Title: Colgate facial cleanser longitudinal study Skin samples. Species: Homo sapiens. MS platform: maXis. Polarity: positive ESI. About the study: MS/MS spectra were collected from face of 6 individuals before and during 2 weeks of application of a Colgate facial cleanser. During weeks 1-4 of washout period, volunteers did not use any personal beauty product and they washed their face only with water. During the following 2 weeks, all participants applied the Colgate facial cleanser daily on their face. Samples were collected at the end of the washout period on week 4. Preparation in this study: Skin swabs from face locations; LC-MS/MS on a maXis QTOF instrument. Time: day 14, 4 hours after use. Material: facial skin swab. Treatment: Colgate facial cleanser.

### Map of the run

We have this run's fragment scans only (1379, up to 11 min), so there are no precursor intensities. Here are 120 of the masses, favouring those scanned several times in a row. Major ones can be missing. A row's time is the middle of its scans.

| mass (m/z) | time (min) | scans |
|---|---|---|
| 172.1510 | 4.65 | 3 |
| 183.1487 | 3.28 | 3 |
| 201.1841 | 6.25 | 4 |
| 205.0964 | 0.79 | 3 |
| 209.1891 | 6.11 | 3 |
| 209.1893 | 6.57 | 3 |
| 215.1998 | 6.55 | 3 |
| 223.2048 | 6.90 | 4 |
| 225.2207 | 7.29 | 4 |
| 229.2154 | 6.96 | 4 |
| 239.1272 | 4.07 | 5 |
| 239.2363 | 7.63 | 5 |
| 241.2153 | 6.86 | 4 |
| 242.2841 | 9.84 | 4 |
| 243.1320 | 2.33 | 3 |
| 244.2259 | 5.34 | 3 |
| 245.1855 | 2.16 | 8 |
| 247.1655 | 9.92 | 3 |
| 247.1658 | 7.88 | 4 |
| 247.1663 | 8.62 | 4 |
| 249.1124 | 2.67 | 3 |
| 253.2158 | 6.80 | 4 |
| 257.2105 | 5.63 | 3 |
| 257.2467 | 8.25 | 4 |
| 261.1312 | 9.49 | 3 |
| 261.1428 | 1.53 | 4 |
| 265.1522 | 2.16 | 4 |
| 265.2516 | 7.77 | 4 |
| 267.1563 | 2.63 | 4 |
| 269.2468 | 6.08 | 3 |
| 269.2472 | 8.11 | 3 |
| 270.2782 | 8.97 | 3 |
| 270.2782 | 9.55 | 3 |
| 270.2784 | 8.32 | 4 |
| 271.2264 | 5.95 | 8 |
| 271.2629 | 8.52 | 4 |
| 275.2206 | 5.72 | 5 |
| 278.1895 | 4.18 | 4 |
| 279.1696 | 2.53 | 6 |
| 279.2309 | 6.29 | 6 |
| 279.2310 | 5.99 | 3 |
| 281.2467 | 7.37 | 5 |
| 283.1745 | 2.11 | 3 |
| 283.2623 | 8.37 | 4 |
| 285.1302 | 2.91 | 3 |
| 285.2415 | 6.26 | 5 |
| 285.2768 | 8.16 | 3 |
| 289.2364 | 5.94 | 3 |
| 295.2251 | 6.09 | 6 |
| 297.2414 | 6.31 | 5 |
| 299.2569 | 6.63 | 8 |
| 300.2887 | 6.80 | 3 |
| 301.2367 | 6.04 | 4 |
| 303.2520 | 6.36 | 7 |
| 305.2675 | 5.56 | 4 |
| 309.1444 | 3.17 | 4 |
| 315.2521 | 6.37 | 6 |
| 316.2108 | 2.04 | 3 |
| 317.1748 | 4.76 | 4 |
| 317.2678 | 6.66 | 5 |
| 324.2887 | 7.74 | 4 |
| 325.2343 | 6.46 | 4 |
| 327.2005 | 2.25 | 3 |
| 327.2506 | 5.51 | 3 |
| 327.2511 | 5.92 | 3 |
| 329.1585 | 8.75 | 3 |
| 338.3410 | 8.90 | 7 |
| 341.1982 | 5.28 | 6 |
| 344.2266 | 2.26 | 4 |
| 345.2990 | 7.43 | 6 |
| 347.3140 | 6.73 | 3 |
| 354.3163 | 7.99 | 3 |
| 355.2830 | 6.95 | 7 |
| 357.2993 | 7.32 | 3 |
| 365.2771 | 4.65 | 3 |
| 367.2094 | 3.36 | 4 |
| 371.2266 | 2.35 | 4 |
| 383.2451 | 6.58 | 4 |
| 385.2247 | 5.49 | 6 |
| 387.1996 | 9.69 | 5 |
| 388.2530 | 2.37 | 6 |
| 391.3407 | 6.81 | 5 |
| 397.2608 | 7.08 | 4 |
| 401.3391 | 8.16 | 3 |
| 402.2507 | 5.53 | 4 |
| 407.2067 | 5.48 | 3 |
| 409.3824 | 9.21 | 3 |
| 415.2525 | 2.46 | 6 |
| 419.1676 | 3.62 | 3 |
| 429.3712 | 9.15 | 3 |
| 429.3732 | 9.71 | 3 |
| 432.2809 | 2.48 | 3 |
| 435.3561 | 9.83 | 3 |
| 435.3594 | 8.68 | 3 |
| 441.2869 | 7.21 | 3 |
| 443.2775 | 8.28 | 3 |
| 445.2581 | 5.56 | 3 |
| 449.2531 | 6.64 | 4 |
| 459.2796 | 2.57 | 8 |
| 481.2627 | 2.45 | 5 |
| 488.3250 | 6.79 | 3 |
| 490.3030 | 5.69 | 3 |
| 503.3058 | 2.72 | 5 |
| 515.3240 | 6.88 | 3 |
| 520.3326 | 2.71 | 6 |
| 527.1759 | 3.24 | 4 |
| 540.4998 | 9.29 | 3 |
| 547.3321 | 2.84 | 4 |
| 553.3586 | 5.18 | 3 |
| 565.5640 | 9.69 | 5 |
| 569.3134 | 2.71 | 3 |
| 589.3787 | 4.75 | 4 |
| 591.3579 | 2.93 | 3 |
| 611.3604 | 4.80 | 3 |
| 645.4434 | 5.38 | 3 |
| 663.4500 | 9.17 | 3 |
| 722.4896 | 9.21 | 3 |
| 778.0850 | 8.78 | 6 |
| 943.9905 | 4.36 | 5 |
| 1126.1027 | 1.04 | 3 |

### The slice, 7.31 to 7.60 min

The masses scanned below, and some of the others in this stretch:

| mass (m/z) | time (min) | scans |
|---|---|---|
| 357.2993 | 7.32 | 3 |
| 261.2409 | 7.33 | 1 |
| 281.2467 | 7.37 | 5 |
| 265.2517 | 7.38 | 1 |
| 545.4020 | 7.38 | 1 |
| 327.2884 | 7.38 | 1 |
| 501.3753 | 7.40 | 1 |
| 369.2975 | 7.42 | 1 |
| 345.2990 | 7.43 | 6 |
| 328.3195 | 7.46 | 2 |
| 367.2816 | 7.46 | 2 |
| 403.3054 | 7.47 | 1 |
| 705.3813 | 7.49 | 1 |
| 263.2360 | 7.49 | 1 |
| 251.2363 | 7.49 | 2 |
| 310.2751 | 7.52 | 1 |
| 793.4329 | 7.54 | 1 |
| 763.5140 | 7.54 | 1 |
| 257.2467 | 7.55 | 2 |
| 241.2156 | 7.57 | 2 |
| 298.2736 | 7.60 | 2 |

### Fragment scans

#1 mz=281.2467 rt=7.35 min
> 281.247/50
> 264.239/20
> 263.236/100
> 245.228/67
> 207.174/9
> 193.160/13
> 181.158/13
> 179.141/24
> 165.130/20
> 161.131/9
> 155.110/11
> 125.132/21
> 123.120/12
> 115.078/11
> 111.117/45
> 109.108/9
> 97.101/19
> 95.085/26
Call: The ion is C18H33O2+. Confidence 1.00.
Annotated peaks:
- 95.085 = C7H11+
- 97.101 = C7H13+
- 111.117 = C8H15+
- 125.132 = C9H17+
- 179.141 = C12H19O+
- 181.158 = C12H21O+
- 207.174 = C14H23O+
- 245.228 = C18H29+
- 263.236 = C18H31O+
- 281.247 = C18H33O2+ precursor

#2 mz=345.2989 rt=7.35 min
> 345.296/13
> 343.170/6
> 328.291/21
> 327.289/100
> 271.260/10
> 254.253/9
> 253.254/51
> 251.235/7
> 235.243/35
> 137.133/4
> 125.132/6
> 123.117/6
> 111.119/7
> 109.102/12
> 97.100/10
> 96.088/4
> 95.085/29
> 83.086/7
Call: Tentatively the lipid MG 17:0 (C20H40O4, [M+H]+). Confidence 0.57.
Annotated peaks:
- 83.086 = C6H11+
- 95.085 = C7H11+
- 97.100 = C7H13+
- 109.102 = C8H13+
- 123.117 = C9H15+
- 125.132 = C9H17+
- 137.133 = C10H17+
- 235.243 = C17H31+
- 251.235 = C17H31O+
- 253.254 = C17H33O+
- 327.289 = C20H39O3+
- 345.296 = C20H41O4+ precursor

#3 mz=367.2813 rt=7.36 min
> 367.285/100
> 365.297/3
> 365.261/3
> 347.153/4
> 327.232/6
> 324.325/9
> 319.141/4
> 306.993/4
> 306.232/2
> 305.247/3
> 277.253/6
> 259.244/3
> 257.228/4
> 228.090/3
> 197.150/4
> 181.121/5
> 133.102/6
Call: Appears at about the same time as scan 2, and the two masses fit one molecule, C20H40O4, as [M+H]+ there and [M+Na]+ here. That would make the ion C20H40NaO4+.

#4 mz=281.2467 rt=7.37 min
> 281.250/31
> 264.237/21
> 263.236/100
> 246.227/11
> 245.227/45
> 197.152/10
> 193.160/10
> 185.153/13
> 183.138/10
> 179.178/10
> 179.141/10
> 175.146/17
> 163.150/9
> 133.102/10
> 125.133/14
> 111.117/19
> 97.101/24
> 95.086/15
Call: Ion C18H33O2+, likely [M+H]+ of C18H32O2; structure open. Confidence 0.79. Likely class: Fatty Acyls.
Annotated peaks:
- 95.086 = C7H11+
- 97.101 = C7H13+
- 111.117 = C8H15+
- 125.133 = C9H17+
- 133.102 = C10H13+
- 179.178 = C13H23+
- 183.138 = C11H19O2+
- 185.153 = C11H21O2+
- 193.160 = C13H21O+
- 197.152 = C12H21O2+
- 245.227 = C18H29+
- 263.236 = C18H31O+
- 281.250 = C18H33O2+ precursor

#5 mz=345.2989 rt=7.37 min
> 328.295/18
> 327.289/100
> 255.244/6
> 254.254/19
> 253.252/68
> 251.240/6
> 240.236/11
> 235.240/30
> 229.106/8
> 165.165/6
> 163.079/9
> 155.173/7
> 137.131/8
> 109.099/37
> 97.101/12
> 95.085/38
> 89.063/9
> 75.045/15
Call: Probably MG 17:0, C20H40O4, as [M+H]+. Confidence 0.75.
Annotated peaks:
- 75.045 = C3H7O2+
- 95.085 = C7H11+
- 97.101 = C7H13+
- 235.240 = C17H31+
- 253.252 = C17H33O+
- 327.289 = C20H39O3+

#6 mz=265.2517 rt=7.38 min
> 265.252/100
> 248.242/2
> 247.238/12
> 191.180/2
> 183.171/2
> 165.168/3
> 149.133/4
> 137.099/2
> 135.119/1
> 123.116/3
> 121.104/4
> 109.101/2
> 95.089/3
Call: The ion is C18H33O+. This scan alone may not settle the call.

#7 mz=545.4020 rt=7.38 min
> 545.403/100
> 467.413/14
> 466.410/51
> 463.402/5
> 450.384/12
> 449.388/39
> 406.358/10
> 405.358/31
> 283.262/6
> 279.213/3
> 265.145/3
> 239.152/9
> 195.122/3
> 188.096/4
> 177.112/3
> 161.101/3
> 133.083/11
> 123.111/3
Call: Best ion formula, uncertain: C28H58NaO8+. This ion alone may not settle the call.

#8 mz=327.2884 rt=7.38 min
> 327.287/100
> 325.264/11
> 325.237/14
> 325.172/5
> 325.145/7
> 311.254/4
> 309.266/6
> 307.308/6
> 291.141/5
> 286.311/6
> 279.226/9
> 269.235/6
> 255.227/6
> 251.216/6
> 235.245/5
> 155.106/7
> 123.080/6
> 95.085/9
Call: Best ion formula, uncertain: C20H39O3+. This scan alone may not settle the call.

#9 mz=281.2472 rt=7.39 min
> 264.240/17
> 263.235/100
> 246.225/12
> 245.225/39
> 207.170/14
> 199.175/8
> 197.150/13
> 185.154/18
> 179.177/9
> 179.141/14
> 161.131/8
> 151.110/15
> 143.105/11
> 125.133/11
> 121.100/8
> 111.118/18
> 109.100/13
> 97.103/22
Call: The ion is C18H33O2+. This scan alone may not settle the call. Confidence 0.98.
Annotated peaks:
- 109.100 = C8H13+
- 121.100 = C9H13+
- 125.133 = C9H17+
- 185.154 = C11H21O2+
- 245.225 = C18H29+
- 263.235 = C18H31O+

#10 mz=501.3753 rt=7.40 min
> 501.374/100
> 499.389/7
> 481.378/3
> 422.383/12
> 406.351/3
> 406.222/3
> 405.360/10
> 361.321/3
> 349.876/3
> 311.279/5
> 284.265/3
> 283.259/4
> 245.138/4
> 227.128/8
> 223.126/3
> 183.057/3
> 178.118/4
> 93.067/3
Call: Best ion formula, uncertain: C26H54NaO7+. This ion alone may not settle the call.

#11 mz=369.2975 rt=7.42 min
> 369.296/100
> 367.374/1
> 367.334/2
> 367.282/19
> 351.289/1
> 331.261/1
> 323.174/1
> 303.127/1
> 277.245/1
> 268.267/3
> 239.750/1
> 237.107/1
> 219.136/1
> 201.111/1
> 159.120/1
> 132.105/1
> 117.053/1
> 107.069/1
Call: Best ion formula, uncertain: C22H41O4+. This scan alone may not settle the call.

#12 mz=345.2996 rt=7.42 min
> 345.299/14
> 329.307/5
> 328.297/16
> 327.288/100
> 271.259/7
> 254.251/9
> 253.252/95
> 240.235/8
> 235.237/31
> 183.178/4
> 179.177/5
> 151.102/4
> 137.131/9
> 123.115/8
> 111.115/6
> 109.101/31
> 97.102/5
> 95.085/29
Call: Tentatively the lipid MG 17:0 (C20H40O4, [M+H]+). Confidence 0.57.
Annotated peaks:
- 95.085 = C7H11+
- 97.102 = C7H13+
- 109.101 = C8H13+
- 253.252 = C17H33O+
- 327.288 = C20H39O3+
- 345.299 = C20H41O4+ precursor

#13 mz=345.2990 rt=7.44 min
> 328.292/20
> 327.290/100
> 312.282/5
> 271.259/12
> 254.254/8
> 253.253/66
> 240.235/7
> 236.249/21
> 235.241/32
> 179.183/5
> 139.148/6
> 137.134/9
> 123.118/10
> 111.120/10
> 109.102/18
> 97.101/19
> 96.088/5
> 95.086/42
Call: Tentatively the lipid MG 17:0 (C20H40O4, [M+H]+). Confidence 0.57.
Annotated peaks:
- 95.086 = C7H11+
- 97.101 = C7H13+
- 109.102 = C8H13+
- 123.118 = C9H15+
- 139.148 = C10H19+
- 235.241 = C17H31+
- 253.253 = C17H33O+
- 327.290 = C20H39O3+

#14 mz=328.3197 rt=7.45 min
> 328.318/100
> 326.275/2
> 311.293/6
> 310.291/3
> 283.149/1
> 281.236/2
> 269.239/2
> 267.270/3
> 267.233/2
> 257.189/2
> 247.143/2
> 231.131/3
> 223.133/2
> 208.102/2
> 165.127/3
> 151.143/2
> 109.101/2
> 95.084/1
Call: The ion is C20H42NO2+.

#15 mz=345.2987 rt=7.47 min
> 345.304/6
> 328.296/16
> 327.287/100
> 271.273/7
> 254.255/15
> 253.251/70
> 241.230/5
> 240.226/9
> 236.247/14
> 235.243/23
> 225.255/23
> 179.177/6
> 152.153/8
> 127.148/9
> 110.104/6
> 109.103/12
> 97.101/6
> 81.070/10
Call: Probably MG 17:0, C20H40O4, as [M+H]+. Confidence 0.75.
Annotated peaks:
- 81.070 = C6H9+
- 97.101 = C7H13+
- 127.148 = C9H19+
- 235.243 = C17H31+
- 253.251 = C17H33O+
- 327.287 = C20H39O3+

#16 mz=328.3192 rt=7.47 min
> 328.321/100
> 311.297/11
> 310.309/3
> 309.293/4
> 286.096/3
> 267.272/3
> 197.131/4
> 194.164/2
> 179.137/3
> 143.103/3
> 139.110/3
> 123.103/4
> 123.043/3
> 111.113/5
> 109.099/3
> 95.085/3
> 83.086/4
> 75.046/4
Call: The ion is C20H42NO2+.

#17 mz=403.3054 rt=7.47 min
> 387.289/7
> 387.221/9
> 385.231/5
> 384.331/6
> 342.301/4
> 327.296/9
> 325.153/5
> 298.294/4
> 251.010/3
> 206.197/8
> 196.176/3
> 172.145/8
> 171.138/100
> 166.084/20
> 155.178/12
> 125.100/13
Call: [M+H]+ of C22H42O6; a weak lead is Triethylene glycol bis(2-ethylhexanoate), CCCCC(CC)C(=O)OCCOCCOCCOC(=O)C(CC)CCCC or something close to it. Confidence 0.53.
Ranked candidates for C22H42O6 [M+H]+:
- Triethylene glycol bis(2-ethylhexanoate), CCCCC(CC)C(=O)OCCOCCOCCOC(=O)C(CC)CCCC, p=18%
- not listed, p=82%
Annotated peaks:
- 155.178 = C11H23+
- 171.138 = C10H19O2+

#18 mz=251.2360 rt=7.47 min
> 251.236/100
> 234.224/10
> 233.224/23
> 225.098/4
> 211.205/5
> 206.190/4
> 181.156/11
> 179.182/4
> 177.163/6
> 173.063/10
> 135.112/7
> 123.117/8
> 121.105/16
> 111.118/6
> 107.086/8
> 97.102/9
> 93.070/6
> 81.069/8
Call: The ion is C17H31O+. Confidence 0.99.
Annotated peaks:
- 81.069 = C6H9+
- 93.070 = C7H9+
- 97.102 = C7H13+
- 107.086 = C8H11+
- 111.118 = C8H15+
- 123.117 = C9H15+
- 177.163 = C13H21+
- 211.205 = C14H27O+
- 233.224 = C17H29+
- 251.236 = C17H31O+ precursor

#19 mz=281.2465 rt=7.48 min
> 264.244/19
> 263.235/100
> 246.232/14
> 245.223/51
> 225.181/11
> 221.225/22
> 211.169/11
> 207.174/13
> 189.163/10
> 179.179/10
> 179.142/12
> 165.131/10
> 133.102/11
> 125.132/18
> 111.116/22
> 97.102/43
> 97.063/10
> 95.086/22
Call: The ion is C18H33O2+. Confidence 1.00. Likely class: Fatty Acyls.
Annotated peaks:
- 95.086 = C7H11+
- 97.102 = C7H13+
- 111.116 = C8H15+
- 125.132 = C9H17+
- 133.102 = C10H13+
- 179.142 = C12H19O+
- 179.179 = C13H23+
- 207.174 = C14H23O+
- 211.169 = C13H23O2+
- 221.225 = C16H29+
- 263.235 = C18H31O+

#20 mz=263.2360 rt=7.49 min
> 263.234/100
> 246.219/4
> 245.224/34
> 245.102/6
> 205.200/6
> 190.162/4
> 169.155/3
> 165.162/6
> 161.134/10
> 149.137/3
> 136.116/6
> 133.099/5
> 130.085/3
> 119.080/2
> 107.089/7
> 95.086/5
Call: Neutral losses: H2O to 245.224. Formula candidates: C18H31O+, score 0.83. If C18H31O+: fragments: 245.224 C18H29+, 165.162 C12H21+, 95.086 C7H11+.

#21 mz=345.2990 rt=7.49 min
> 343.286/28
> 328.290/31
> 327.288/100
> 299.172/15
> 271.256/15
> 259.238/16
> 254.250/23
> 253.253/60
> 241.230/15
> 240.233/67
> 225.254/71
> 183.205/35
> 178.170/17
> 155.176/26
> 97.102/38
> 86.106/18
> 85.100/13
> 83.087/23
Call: Probably MG 17:0, C20H40O4, as [M+H]+. Some main peaks are unassigned, so the spectrum may be mixed.

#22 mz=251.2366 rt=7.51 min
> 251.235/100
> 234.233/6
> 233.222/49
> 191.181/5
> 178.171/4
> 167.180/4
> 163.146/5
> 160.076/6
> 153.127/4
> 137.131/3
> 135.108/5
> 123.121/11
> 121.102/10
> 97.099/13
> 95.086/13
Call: The ion is C17H31O+. This scan alone may not settle the call.

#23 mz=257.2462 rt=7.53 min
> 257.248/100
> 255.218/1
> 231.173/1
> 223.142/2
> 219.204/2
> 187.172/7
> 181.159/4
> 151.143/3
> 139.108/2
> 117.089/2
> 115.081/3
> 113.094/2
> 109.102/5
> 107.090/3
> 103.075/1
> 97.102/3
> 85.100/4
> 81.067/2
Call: Ion C16H33O2+, likely [M+H]+ of C16H32O2; structure open.

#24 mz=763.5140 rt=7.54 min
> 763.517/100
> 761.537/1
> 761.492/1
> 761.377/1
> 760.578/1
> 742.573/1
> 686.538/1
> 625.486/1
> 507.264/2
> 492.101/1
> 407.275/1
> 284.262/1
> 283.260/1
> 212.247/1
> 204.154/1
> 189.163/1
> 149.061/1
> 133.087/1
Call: Best ion formula, uncertain: C38H76NaO13+. This ion alone may not settle the call.

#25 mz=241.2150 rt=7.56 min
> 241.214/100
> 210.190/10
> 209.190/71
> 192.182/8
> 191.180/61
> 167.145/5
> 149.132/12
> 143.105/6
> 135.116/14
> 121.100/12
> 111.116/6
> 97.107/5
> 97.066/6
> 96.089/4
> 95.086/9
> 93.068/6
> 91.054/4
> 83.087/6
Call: Ion C15H29O2+, likely [M+H]+ of C15H28O2; structure open. This scan alone may not settle the call. Confidence 0.71.
Annotated peaks:
- 91.054 = C7H7+
- 95.086 = C7H11+
- 111.116 = C8H15+
- 121.100 = C9H13+
- 143.105 = C8H15O2+
- 191.180 = C14H23+
- 209.190 = C14H25O+
- 241.214 = C15H29O2+ precursor

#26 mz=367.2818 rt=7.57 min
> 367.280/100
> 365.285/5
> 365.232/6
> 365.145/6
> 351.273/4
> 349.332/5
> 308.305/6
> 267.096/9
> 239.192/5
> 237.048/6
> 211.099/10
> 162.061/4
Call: Comes out with scan 5, and together they fit one molecule, C20H40O4, as [M+H]+ there and [M+Na]+ here. That would make the ion C20H40NaO4+.

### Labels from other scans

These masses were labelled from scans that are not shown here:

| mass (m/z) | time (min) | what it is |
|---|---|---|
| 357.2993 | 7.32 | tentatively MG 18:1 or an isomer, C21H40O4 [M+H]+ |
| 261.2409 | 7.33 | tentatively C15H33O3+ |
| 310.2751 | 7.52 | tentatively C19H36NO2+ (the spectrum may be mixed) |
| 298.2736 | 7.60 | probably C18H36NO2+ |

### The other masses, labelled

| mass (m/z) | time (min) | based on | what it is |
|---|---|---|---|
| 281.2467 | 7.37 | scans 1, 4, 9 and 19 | probably C18H32O2 [M+H]+ |
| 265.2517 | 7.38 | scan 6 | probably C18H33O+ |
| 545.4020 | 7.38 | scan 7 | tentatively C28H58NaO8+ |
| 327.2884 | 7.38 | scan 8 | tentatively C20H39O3+ |
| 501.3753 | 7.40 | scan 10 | tentatively C26H54NaO7+ |
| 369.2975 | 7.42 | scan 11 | tentatively C22H41O4+ |
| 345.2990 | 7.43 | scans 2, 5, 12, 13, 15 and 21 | likely MG 17:0, C20H40O4 [M+H]+ |
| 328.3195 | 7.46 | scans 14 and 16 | probably C20H42NO2+ |
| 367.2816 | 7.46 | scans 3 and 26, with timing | probably [M+Na]+ of the molecule that gives 345.2990 (likely MG 17:0) |
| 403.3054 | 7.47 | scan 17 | tentatively Triethylene glycol bis(2-ethylhexanoate) or an isomer, C22H42O6 [M+H]+, usually a lab contaminant |
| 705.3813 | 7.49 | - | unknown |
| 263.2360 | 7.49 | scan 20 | unknown |
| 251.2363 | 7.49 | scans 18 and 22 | C17H31O+ |
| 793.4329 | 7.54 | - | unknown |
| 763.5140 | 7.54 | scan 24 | tentatively C38H76NaO13+ |
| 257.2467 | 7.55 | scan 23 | probably C16H32O2 [M+H]+ |
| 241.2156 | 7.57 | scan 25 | probably C15H28O2 [M+H]+ |

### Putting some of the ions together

- At 7.43 min, 2 masses probably come from one molecule, likely MG 17:0 (C20H40O4): 345.2990 [M+H]+ and 367.2816 [M+Na]+.